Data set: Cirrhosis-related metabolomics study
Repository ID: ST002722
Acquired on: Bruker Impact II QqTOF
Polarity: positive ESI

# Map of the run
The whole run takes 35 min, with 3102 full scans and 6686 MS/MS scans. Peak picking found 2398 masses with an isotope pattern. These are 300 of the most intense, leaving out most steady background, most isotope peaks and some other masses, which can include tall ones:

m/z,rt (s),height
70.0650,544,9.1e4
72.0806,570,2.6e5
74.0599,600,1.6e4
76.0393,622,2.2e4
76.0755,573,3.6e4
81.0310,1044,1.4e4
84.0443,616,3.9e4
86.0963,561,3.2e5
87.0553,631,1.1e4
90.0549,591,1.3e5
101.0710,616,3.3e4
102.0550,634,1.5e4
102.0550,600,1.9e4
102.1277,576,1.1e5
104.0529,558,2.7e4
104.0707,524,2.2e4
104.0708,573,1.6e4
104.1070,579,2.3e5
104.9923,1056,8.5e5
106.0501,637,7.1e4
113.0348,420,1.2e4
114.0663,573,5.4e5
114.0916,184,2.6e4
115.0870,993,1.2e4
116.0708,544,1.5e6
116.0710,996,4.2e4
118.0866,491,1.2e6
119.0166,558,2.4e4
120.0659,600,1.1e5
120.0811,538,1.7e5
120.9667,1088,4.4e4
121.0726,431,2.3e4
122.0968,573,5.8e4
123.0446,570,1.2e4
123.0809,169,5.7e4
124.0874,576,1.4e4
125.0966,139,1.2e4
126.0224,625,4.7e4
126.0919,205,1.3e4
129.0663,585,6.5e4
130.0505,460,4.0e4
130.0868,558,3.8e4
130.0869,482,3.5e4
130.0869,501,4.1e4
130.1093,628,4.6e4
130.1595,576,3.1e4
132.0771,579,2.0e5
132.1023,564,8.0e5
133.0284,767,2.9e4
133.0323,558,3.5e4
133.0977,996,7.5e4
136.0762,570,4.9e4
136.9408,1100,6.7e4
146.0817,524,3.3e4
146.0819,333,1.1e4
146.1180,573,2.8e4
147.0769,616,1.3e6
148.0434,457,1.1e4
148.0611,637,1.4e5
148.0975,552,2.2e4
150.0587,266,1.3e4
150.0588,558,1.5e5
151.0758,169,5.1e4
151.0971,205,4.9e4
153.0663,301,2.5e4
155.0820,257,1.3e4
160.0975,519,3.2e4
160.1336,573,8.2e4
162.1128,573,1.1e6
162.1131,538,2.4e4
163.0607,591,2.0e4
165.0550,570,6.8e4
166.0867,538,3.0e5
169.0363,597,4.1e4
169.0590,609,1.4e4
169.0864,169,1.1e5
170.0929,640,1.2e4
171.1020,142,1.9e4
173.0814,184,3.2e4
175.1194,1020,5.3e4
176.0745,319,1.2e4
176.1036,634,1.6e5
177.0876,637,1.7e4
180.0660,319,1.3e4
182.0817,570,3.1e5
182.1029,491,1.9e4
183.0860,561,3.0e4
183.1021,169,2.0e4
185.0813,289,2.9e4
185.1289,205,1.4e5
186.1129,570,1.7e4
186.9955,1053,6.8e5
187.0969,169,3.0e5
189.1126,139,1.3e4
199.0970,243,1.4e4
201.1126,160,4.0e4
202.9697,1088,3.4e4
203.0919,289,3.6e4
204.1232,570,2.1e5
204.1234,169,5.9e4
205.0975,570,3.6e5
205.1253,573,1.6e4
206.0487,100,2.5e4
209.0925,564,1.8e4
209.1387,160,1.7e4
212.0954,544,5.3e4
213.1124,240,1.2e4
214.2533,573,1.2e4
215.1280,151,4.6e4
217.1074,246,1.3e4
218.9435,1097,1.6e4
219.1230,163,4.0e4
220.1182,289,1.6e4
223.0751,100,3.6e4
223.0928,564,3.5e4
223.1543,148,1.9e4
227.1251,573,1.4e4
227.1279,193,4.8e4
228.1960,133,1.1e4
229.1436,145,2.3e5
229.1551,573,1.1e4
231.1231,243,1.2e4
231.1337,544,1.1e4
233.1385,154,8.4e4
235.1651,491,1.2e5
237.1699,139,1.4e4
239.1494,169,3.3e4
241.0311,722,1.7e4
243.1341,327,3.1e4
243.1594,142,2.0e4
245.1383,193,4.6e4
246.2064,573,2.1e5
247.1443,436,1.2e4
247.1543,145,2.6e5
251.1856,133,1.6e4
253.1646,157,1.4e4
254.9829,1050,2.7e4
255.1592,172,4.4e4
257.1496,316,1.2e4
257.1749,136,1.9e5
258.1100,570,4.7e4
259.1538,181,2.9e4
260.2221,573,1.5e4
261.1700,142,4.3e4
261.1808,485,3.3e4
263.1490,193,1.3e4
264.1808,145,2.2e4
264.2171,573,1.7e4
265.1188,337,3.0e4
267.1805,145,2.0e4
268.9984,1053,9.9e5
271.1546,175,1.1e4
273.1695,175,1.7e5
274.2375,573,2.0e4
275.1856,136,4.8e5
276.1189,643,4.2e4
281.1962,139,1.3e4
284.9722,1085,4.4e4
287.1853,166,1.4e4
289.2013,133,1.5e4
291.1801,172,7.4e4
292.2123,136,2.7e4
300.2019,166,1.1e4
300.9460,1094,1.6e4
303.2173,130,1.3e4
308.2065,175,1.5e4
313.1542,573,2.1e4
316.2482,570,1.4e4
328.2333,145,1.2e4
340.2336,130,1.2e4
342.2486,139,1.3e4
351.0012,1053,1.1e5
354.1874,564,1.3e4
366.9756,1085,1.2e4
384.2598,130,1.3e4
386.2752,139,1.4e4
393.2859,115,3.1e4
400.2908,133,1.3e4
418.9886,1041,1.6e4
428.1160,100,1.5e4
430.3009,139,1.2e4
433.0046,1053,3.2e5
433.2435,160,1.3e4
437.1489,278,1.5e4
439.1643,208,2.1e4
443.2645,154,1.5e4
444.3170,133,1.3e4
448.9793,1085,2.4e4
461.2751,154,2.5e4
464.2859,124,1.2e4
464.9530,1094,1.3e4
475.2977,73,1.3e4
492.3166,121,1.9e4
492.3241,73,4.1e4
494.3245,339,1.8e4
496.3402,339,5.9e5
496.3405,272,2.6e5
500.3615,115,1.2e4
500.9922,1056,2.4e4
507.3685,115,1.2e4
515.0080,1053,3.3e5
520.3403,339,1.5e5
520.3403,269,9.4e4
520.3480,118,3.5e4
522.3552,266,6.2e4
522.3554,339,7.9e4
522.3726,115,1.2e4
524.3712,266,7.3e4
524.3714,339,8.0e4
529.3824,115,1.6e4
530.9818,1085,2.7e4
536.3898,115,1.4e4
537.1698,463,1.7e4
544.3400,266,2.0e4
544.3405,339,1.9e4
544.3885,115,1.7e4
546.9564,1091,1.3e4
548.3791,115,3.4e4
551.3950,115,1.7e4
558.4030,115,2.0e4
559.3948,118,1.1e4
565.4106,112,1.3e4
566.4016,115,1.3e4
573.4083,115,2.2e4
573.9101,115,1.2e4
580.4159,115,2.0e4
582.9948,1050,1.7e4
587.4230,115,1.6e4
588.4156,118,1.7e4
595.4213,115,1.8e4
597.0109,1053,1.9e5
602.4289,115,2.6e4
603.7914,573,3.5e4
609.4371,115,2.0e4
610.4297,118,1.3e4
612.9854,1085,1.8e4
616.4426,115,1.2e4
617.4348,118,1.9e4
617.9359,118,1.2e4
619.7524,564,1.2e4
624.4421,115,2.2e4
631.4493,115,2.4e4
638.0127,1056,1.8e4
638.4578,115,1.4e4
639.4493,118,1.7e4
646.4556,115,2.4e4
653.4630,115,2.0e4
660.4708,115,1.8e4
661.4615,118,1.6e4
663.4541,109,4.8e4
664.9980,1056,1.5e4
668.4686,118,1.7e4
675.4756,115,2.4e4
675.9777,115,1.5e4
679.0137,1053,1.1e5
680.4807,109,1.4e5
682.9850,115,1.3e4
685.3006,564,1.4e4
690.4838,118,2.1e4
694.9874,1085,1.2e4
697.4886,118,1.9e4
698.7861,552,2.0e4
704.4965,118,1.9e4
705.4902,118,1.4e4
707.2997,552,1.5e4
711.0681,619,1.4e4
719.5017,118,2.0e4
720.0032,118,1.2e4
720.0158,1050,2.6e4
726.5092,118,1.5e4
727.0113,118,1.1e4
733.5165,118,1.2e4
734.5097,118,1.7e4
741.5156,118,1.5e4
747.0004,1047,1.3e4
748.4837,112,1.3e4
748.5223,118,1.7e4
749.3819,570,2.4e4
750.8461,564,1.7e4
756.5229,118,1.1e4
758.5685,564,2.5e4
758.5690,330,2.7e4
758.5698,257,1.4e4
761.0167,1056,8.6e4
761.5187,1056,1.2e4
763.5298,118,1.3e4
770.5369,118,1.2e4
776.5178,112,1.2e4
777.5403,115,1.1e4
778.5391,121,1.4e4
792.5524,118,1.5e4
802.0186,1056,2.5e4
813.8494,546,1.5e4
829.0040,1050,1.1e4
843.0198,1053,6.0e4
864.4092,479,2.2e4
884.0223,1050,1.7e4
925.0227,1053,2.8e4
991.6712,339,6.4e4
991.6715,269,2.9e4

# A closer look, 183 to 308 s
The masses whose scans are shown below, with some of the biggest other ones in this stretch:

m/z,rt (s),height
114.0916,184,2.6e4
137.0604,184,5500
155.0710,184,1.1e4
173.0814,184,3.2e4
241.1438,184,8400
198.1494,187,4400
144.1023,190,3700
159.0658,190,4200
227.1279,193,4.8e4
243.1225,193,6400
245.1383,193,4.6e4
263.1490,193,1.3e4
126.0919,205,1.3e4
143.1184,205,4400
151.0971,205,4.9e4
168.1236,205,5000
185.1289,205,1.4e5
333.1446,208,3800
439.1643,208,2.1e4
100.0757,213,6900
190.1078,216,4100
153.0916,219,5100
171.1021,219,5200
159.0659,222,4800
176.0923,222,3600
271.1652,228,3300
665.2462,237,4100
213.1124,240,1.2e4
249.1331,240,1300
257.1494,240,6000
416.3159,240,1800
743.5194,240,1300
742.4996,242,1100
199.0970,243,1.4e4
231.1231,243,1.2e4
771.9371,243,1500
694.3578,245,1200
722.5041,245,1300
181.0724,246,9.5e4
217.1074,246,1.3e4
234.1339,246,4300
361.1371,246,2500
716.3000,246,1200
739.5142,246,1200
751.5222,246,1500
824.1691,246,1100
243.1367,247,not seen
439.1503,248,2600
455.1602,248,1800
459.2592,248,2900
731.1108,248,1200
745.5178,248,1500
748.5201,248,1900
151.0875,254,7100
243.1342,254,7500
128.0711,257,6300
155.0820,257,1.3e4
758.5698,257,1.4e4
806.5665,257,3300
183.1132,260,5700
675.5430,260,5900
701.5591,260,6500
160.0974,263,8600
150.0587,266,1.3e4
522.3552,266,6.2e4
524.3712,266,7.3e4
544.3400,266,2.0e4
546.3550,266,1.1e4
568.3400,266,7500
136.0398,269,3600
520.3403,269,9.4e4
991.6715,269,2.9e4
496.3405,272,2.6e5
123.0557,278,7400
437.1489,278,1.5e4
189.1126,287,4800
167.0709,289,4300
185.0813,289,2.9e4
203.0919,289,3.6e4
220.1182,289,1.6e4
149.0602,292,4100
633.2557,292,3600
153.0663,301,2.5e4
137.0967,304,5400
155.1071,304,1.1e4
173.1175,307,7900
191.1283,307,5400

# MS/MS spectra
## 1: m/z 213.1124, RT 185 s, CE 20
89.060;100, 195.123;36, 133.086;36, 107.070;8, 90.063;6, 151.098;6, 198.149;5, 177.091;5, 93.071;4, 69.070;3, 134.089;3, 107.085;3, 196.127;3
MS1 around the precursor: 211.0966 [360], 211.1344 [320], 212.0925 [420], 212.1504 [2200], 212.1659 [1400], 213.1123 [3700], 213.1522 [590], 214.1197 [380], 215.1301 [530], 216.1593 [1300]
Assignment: Tentative composition C11H17O4+. May be an in-source fragment. (p = 0.80).
Annotated peaks: m/z 89.060 C4H9O2+; m/z 107.070 C4H11O3+; m/z 133.086 C6H13O3+ loss of C5H4O; m/z 177.091 C11H13O2+ loss of 2 H2O

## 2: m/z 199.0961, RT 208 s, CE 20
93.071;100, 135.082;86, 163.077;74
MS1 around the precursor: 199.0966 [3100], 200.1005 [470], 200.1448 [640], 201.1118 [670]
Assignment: C10H15O4+; most likely C10H14O4 as [M+H]+. No structure assigned. (p = 0.97).
Annotated peaks: m/z 93.071 C7H9+; m/z 135.082 C9H11O+ loss of CH2O2 + H2O; m/z 163.077 C10H11O2+ loss of 2 H2O

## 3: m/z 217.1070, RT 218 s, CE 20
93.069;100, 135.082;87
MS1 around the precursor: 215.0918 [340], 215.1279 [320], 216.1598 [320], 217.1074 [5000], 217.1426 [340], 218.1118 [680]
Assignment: Ion formula C10H17O5+; adduct and structure open. Another ion of the same compound would help confirm this. (p = 0.95).
Annotated peaks: m/z 93.069 C7H9+; m/z 135.082 C9H11O+

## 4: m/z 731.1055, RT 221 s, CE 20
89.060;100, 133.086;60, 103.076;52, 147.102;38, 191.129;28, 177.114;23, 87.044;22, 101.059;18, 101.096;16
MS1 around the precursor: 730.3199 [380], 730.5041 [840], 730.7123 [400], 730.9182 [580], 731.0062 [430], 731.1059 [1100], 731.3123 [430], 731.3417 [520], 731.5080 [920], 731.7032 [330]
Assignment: By mass alone: 89.060 C4H9O2+, 87.044 C4H7O2+. Formula candidates: C32H27O20+, score 0.11. The spectrum may be mixed.

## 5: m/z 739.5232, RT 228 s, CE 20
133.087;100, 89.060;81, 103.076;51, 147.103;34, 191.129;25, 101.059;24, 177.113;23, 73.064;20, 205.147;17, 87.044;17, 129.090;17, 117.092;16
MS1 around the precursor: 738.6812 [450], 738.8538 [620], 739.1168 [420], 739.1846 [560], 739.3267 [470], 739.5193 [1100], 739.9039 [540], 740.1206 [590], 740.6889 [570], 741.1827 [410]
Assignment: By mass alone: 89.060 C4H9O2+, 87.044 C4H7O2+. The spectrum may be mixed.

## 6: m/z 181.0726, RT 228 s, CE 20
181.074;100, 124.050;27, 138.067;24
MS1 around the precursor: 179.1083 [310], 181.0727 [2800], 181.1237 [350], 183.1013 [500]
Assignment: C7H9N4O2+; most likely C7H8N4O2 as [M+H]+. No structure assigned. (p = 0.97).
Annotated peaks: m/z 124.050 C5H6N3O+ loss of C2H3NO; m/z 138.067 C6H8N3O+ loss of HNCO; m/z 181.074 precursor
Candidates for C7H8N4O2 [M+H]+, with the chance of each: 0.18 Paraxanthine, Cn1c(O)nc2ncn(C)c2c1=O; 0.06 Theophylline, Cn1c(=O)c2[nH]cnc2n(C)c1=O; 0.76 none of these

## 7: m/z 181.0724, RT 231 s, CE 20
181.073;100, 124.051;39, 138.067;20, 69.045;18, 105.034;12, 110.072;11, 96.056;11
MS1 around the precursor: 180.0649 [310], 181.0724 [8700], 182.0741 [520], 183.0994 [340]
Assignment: C7H9N4O2+; most likely C7H8N4O2 as [M+H]+. No structure assigned. (p = 1.00). Class: Imidazopyrimidines.
Annotated peaks: m/z 69.045 C3H5N2+; m/z 96.056 C4H6N3+ loss of C3H3NO2; m/z 110.072 C5H8N3+ loss of C2HNO2; m/z 124.051 C5H6N3O+ loss of C2H3NO; m/z 138.067 C6H8N3O+ loss of HNCO; m/z 181.073 precursor
Candidates for C7H8N4O2 [M+H]+, with the chance of each: 0.23 Theophylline, Cn1c(=O)c2[nH]cnc2n(C)c1=O; 0.10 1-methyl-8-methylidene-7,9-dihydro-3H-purine-2,6-dione, C=C1Nc2[nH]c(=O)n(C)c(=O)c2N1; 0.06 Theobromine, Cn1cnc2c1c(=O)[nH]c(=O)n2C; 0.06 Paraxanthine, Cn1c(O)nc2ncn(C)c2c1=O; 0.03 Cn1c(O)nc2c1cnc(=O)n2C (in silico); 0.52 none of these

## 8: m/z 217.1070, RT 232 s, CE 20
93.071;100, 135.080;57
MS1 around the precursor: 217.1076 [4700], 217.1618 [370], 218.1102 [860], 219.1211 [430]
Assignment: C10H17O5+; most likely C10H16O5 as [M+H]+. No structure assigned. This scan alone may not settle the call. (p = 0.71).
Annotated peaks: m/z 93.071 C7H9+; m/z 135.080 C9H11O+

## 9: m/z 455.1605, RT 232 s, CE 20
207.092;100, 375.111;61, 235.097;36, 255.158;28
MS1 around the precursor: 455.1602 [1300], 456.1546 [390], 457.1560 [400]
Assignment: Tentative composition C22H24ClN6O3+. (p = 0.53).
Annotated peaks: m/z 255.158 C10H19N6O2+; m/z 375.111 C20H16ClN6+

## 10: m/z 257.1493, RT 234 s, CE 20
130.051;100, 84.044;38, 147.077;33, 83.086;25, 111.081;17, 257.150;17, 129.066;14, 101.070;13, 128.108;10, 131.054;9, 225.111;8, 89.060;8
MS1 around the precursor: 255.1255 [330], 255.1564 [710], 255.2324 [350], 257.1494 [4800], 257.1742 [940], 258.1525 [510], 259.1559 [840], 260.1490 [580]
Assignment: C12H21N2O4+; most likely C12H20N2O4 as [M+H]+. No structure assigned. (p = 0.73). Class: Carboxylic acids and derivatives.
Annotated peaks: m/z 83.086 C6H11+; m/z 84.044 C4H6NO+; m/z 89.060 C4H9O2+; m/z 101.070 C4H9N2O+; m/z 111.081 C7H11O+; m/z 128.108 C7H14NO+; m/z 129.066 C5H9N2O2+; m/z 130.051 C5H8NO3+; m/z 147.077 C5H11N2O3+; m/z 257.150 precursor
Candidates for C12H20N2O4 [M+H]+, with the chance of each: 0.17 N(2)-[(2E)-3-methylhex-2-enoyl]-glutamine, CCCC(C)=CC(=O)NC(CCC(N)=O)C(=O)O; 0.06 5-amino-2-(hept-2-enoylamino)-5-oxopentanoic acid, CCCCC=CC(=O)NC(CCC(N)=O)C(=O)O (in silico); 0.77 none of these

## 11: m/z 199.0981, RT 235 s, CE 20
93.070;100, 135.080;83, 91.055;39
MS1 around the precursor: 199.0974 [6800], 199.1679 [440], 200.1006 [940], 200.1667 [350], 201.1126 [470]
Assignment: C10H15O4+; most likely C10H14O4 as [M+H]+. No structure assigned. This scan alone may not settle the call. (p = 0.90).
Annotated peaks: m/z 91.055 C7H7+; m/z 93.070 C7H9+; m/z 135.080 C9H11O+ loss of CH2O2 + H2O

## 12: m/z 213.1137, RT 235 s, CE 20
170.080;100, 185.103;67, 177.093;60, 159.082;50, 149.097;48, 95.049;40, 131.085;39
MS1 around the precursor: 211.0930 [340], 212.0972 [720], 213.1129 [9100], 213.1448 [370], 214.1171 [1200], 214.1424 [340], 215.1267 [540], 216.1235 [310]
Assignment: C11H17O4+; most likely C11H16O4 as [M+H]+. No structure assigned. This scan alone may not settle the call. (p = 0.72).
Annotated peaks: m/z 95.049 C6H7O+; m/z 131.085 C10H11+; m/z 149.097 C10H13O+ loss of CH2O2 + H2O; m/z 159.082 C11H11O+ loss of 3 H2O; m/z 177.093 C11H13O2+ loss of 2 H2O

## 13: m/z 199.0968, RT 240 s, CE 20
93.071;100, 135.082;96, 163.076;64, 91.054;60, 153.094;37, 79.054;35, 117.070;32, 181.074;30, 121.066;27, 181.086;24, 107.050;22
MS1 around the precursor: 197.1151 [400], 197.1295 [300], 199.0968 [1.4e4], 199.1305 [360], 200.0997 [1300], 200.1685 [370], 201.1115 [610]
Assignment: Ion formula C10H15O4+; adduct and structure open. (p = 1.00).
Annotated peaks: m/z 79.054 C6H7+; m/z 91.054 C7H7+; m/z 93.071 C7H9+; m/z 107.050 C7H7O+ loss of C3H8O3; m/z 117.070 C9H9+; m/z 121.066 C8H9O+ loss of C2H6O3; m/z 135.082 C9H11O+ loss of CH2O2 + H2O; m/z 163.076 C10H11O2+ loss of 2 H2O; m/z 181.086 C10H13O3+ loss of H2O

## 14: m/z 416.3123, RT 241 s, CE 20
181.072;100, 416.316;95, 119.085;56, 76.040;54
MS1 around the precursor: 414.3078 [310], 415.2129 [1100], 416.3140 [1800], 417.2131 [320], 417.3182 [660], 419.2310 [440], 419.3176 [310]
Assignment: Ion formula C26H42NO3+; adduct and structure open. This scan alone may not settle the call. (p = 0.92).
Annotated peaks: m/z 76.040 C2H6NO2+; m/z 119.085 C9H11+; m/z 416.316 precursor

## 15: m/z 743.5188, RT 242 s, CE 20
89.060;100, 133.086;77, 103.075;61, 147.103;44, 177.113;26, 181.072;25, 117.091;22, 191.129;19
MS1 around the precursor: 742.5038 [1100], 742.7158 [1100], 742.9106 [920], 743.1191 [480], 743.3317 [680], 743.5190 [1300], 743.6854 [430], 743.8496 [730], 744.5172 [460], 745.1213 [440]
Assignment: By mass alone: 89.060 C4H9O2+. Formula candidates: C37H75O14+, score 0.43. The spectrum may be mixed.

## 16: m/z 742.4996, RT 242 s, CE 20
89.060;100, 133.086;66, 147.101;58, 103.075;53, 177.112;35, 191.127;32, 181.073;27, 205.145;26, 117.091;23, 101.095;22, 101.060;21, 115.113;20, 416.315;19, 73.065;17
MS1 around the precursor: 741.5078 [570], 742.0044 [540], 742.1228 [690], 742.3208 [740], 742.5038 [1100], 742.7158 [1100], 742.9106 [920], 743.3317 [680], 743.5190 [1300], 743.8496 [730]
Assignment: By mass alone: 89.060 C4H9O2+. Formula candidates: C40H73NO9P+, score 0.17. The spectrum may be mixed.

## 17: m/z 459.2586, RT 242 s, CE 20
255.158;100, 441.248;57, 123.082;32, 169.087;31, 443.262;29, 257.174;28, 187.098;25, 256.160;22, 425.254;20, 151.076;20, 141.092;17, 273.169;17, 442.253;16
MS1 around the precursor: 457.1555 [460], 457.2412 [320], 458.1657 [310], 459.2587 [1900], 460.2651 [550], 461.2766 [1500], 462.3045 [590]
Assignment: Precursor loses H2O to 441.248. Formula candidates: C23H39O9+, score 0.79. Under C23H39O9+: assigned ions: 441.248 C23H37O8+, 273.169 C14H25O5+, 257.174 C14H25O4+, 255.158 C14H23O4+, 187.098 C9H15O4+, 169.087 C9H13O3+, 151.076 C9H11O2+, 141.092 C8H13O2+, 123.082 C8H11O+.

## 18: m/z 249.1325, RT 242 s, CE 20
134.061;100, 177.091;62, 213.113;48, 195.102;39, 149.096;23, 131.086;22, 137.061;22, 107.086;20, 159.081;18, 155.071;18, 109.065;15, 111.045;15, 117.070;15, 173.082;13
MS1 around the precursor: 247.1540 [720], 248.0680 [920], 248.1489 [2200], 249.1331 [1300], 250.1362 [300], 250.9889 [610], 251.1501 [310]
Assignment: Precursor loses 2 H2O to 213.113, 3 H2O to 195.102. By mass alone: 131.086 C10H11+, 107.086 C8H11+.

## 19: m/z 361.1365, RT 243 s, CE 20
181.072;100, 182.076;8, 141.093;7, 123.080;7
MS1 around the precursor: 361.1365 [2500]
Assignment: This mass peaks at the same time as that of scan 6, and the two masses fit one molecule, C7H8N4O2, as [M+H]+ there and [2M+H]+ here. [2M+H]+ of C7H8N4O2; a weak lead is Theobromine, Cn1cnc2c1c(=O)[nH]c(=O)n2C or something close to it. Another ion of the same compound would help confirm this. (p = 0.60).
Annotated peaks: m/z 123.080 C8H11O+; m/z 141.093 C8H13O2+; m/z 181.072 C7H9N4O2+

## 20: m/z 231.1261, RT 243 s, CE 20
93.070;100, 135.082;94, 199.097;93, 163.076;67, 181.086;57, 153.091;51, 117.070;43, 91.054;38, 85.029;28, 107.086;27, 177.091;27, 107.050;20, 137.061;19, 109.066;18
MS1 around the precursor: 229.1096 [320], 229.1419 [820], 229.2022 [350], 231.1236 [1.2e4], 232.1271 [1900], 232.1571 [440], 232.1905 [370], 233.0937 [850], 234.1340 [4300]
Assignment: Formula candidates: C12H15N4O+, score 0.10.

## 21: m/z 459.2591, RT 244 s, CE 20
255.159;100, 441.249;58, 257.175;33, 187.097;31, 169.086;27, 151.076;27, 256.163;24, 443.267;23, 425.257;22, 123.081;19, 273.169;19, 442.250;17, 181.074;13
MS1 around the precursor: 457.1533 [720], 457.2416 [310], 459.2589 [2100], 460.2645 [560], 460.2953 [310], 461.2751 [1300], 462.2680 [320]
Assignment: Precursor loses H2O to 441.249. Formula candidates: C22H36N4NaO5+, score 0.11.

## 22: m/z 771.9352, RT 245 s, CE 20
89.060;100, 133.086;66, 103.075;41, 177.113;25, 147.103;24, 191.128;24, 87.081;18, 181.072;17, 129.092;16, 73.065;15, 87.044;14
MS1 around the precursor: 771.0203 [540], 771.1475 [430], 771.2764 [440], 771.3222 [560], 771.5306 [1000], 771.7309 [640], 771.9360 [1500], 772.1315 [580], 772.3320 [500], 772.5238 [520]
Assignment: By mass alone: 89.060 C4H9O2+, 87.044 C4H7O2+. The spectrum may be mixed.

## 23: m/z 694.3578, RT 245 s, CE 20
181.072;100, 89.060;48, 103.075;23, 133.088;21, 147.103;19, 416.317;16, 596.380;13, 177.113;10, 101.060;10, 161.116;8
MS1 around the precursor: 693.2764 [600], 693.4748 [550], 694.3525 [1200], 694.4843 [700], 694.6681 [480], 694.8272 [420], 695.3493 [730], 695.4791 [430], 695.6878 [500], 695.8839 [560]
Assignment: By mass alone: 89.060 C4H9O2+. Formula candidates: C32H57NO13P+, score 0.15. The spectrum may be mixed.

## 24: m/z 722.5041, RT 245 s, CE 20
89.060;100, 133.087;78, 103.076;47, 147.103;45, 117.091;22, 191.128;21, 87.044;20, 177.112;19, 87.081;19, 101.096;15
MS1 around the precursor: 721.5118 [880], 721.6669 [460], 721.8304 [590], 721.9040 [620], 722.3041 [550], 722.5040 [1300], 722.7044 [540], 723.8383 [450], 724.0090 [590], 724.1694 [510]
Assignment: Tentative composition C37H72NO12+. This spectrum alone may not be enough to confirm it. (p = 0.55) The spectrum may be mixed.
Annotated peaks: m/z 87.044 C4H7O2+; m/z 87.081 C5H11O+; m/z 89.060 C4H9O2+; m/z 101.096 C6H13O+; m/z 103.076 C5H11O2+; m/z 117.091 C6H13O2+; m/z 133.087 C6H13O3+; m/z 147.103 C7H15O3+; m/z 177.112 C8H17O4+; m/z 191.128 C9H19O4+
Candidates for C37H68O12 [M+NH4]+, with the chance of each: 0.10 CCCCCCCCCc1ccc(OCCOCCOCCOCCOCCOCCOCCOCCOCCOCCOCCO)cc1; 0.90 none of these

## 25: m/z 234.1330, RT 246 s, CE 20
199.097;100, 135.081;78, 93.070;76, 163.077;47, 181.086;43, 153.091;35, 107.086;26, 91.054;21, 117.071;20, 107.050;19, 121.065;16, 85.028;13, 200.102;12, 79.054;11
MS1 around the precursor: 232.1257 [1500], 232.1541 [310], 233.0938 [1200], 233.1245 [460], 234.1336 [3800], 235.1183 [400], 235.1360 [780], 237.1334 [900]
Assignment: This mass peaks at the same time as that of scan 8, and the two masses fit one molecule, C10H16O5, as [M+H]+ there and [M+NH4]+ here. So this ion is probably C10H20NO5+.
Annotated peaks: m/z 79.054 C6H7+; m/z 85.028 C4H5O2+; m/z 91.054 C7H7+; m/z 93.070 C7H9+; m/z 107.050 C7H7O+; m/z 107.086 C8H11+; m/z 117.071 C9H9+; m/z 121.065 C8H9O+; m/z 135.081 C9H11O+; m/z 153.091 C9H13O2+; m/z 163.077 C10H11O2+; m/z 181.086 C10H13O3+ loss of 2 H2O + NH3; m/z 199.097 C10H15O4+ loss of H2O + NH3

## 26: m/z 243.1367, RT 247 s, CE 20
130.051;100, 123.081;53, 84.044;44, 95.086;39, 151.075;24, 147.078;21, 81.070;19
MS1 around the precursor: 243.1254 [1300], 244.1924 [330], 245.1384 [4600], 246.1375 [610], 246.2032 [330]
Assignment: Ion formula C11H19N2O4+; adduct and structure open. (p = 0.94). Class: Carboxylic acids and derivatives. This scan alone may not settle the call.
Annotated peaks: m/z 81.070 C6H9+; m/z 84.044 C4H6NO+; m/z 95.086 C7H11+; m/z 123.081 C8H11O+; m/z 130.051 C5H8NO3+; m/z 147.078 C5H11N2O3+ loss of C6H8O; m/z 151.075 C9H11O2+ loss of C2H8N2O2

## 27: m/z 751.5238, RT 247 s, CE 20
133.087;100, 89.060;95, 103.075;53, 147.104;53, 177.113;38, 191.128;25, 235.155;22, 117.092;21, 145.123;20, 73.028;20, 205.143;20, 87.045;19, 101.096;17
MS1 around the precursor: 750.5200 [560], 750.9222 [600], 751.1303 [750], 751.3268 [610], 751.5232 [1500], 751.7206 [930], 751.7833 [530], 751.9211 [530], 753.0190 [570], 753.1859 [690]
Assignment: By mass alone: 89.060 C4H9O2+, 87.045 C4H7O2+, 73.028 C3H5O2+. Formula candidates: C39H75O13+, score 0.10. The spectrum may be mixed.

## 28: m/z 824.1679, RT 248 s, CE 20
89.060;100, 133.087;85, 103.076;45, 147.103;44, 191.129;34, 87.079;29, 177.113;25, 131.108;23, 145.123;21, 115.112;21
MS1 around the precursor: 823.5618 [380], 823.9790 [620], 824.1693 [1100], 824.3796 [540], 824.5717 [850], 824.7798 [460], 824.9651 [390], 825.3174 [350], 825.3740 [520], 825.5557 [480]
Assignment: By mass alone: 131.108 C7H15O2+, 89.060 C4H9O2+. The spectrum may be mixed.

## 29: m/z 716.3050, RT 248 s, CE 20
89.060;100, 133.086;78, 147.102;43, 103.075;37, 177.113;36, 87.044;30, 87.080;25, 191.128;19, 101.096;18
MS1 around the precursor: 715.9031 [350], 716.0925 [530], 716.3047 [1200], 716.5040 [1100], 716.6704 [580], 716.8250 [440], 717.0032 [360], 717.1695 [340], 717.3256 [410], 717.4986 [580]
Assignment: By mass alone: 89.060 C4H9O2+, 87.044 C4H7O2+. The spectrum may be mixed.

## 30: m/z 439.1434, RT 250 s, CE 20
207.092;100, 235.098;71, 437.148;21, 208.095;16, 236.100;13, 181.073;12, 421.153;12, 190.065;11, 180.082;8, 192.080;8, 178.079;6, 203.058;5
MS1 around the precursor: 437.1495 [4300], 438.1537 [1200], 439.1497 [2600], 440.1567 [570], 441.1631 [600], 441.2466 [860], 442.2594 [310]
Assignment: Formula candidates: C22H23N4O4S+, score 0.10.

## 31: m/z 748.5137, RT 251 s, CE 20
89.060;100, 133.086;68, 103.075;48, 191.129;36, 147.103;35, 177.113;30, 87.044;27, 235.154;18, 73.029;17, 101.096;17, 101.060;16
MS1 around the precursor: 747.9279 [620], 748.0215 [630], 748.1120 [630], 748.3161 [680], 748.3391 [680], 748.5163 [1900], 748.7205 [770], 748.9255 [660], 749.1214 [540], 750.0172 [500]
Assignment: By mass alone: 89.060 C4H9O2+, 87.044 C4H7O2+, 73.029 C3H5O2+. Formula candidates: C39H75NO10P+, score 0.31; C35H74NO15+, score 0.18; C40H75ClNO9+, score 0.14. The spectrum may be mixed.

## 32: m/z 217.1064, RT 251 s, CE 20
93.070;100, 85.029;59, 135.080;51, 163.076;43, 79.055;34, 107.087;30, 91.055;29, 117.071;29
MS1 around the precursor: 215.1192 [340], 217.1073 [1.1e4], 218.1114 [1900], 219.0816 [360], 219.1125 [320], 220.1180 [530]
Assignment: C10H17O5+; most likely C10H16O5 as [M+H]+. No structure assigned. (p = 0.83).
Annotated peaks: m/z 79.055 C6H7+; m/z 85.029 C4H5O2+; m/z 91.055 C7H7+; m/z 93.070 C7H9+; m/z 107.087 C8H11+; m/z 117.071 C9H9+; m/z 135.080 C9H11O+; m/z 163.076 C10H11O2+ loss of 3 H2O

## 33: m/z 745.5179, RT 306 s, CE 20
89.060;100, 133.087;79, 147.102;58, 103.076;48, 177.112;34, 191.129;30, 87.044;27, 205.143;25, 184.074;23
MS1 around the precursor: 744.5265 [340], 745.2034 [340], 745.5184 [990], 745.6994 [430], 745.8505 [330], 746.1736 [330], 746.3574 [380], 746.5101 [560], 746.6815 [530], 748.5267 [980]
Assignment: By mass alone: 89.060 C4H9O2+, 87.044 C4H7O2+. The spectrum may be mixed.

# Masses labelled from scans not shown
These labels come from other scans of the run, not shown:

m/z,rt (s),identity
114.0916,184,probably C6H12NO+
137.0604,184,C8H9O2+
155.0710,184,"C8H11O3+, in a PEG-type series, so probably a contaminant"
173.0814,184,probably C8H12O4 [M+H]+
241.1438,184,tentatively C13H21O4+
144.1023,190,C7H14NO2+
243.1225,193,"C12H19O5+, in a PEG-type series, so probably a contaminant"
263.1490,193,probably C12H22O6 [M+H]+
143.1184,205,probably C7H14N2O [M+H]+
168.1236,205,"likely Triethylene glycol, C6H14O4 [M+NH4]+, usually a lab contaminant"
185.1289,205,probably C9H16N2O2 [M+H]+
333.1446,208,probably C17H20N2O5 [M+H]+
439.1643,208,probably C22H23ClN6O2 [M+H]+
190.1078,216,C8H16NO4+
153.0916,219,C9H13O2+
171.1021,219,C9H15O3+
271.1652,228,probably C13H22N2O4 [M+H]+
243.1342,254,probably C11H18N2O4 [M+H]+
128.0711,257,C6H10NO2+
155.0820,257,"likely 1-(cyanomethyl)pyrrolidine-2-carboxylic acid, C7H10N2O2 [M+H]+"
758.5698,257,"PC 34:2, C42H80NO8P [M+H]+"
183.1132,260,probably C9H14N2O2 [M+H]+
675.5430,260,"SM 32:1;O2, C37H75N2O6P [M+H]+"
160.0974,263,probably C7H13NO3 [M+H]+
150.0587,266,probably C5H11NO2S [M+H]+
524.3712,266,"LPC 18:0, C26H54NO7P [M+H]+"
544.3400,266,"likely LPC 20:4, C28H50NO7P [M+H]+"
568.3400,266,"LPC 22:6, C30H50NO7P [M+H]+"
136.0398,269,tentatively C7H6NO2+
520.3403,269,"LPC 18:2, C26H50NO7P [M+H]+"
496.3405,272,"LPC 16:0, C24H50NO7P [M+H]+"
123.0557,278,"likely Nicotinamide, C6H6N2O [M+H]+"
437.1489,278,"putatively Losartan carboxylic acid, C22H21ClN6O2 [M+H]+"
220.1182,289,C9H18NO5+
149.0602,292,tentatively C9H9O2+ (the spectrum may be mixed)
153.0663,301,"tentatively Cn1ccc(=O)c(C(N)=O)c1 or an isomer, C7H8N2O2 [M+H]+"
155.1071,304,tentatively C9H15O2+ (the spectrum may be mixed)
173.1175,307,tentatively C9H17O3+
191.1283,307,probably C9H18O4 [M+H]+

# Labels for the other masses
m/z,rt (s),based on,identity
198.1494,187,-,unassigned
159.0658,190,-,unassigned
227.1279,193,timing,probably [M+H-2H2O]+ of the molecule that gives 263.1490 (C12H22O6)
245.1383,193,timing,probably [M+H-H2O]+ of the molecule that gives 263.1490 (C12H22O6)
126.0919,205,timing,probably [M+H-NH3]+ of the molecule that gives 143.1184 (C7H14N2O)
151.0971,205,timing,"probably [M+H]+ of the molecule that gives 168.1236 (likely Triethylene glycol), usually a lab contaminant"
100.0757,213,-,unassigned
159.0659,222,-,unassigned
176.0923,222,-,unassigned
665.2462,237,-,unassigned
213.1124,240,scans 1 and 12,probably C11H16O4 [M+H]+
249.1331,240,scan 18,unassigned
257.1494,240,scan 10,probably C12H20N2O4 [M+H]+
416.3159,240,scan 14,probably C26H42NO3+
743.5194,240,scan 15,unassigned
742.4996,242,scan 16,unassigned
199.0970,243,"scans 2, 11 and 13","probably C10H14O4 [M+H]+, in a PEG-type series, so probably a contaminant"
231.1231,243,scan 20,unassigned
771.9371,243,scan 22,unassigned
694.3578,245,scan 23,unassigned
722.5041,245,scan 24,tentatively C37H72NO12+ (the spectrum may be mixed)
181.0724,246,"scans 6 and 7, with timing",probably [M+H]+ of the molecule that gives 361.1371 (tentatively Theobromine or an isomer)
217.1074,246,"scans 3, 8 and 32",probably C10H16O5 [M+H]+
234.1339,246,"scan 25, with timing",probably [M+NH4]+ of the molecule that gives 217.1074 (C10H16O5)
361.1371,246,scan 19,"tentatively Theobromine or an isomer, C7H8N4O2 [2M+H]+"
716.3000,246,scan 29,unassigned
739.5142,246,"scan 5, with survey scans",probably an isotope peak of 739.1791
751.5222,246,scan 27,unassigned
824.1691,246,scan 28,unassigned
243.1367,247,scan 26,"probably C11H19N2O4+ (not in the survey scan, so doubtful)"
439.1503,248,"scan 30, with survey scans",probably an isotope peak of 437.1493
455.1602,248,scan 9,tentatively C22H24ClN6O3+
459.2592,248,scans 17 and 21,unassigned
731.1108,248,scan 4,unassigned
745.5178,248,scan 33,unassigned
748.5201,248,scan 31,unassigned
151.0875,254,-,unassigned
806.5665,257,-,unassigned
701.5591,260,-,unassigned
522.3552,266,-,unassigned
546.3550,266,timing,probably [M+Na]+ of the molecule that gives 524.3712 (LPC 18:0)
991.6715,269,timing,probably [2M+H]+ of the molecule that gives 496.3405 (LPC 16:0)
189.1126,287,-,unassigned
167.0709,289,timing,probably [M+H-2H2O]+ of the molecule that gives 220.1182 (C9H14O5)
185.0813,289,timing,probably [M+H-H2O]+ of the molecule that gives 220.1182 (C9H14O5)
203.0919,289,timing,probably [M+H]+ of the molecule that gives 220.1182 (C9H14O5)
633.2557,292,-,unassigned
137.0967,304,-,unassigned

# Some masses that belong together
- At 193 s, 3 masses probably come from one molecule, C12H22O6: 263.1490 [M+H]+, 245.1383 [M+H-H2O]+ and 227.1279 [M+H-2H2O]+.
- At 205 s, 2 masses probably come from one molecule, likely Triethylene glycol (C6H14O4), usually a lab contaminant: 168.1236 [M+NH4]+ and 151.0971 [M+H]+.
- At 205 s, 2 masses probably come from one molecule, C7H14N2O: 143.1184 [M+H]+ and 126.0919 [M+H-NH3]+.
- At 246 s, 2 masses probably come from one molecule, tentatively Theobromine or an isomer (C7H8N4O2): 361.1371 [2M+H]+ and 181.0724 [M+H]+.
- At 246 s, 2 masses probably come from one molecule, C10H16O5: 217.1074 [M+H]+ and 234.1339 [M+NH4]+.
- At 266 s, 2 masses probably come from one molecule, LPC 18:0 (C26H54NO7P): 524.3712 [M+H]+ and 546.3550 [M+Na]+.
- At 272 s, 2 masses probably come from one molecule, LPC 16:0 (C24H50NO7P): 496.3405 [M+H]+ and 991.6715 [2M+H]+.
- At 289 s, 4 masses probably come from one molecule, C9H14O5: 220.1182 [M+NH4]+, 203.0919 [M+H]+, 185.0813 [M+H-H2O]+ and 167.0709 [M+H-2H2O]+.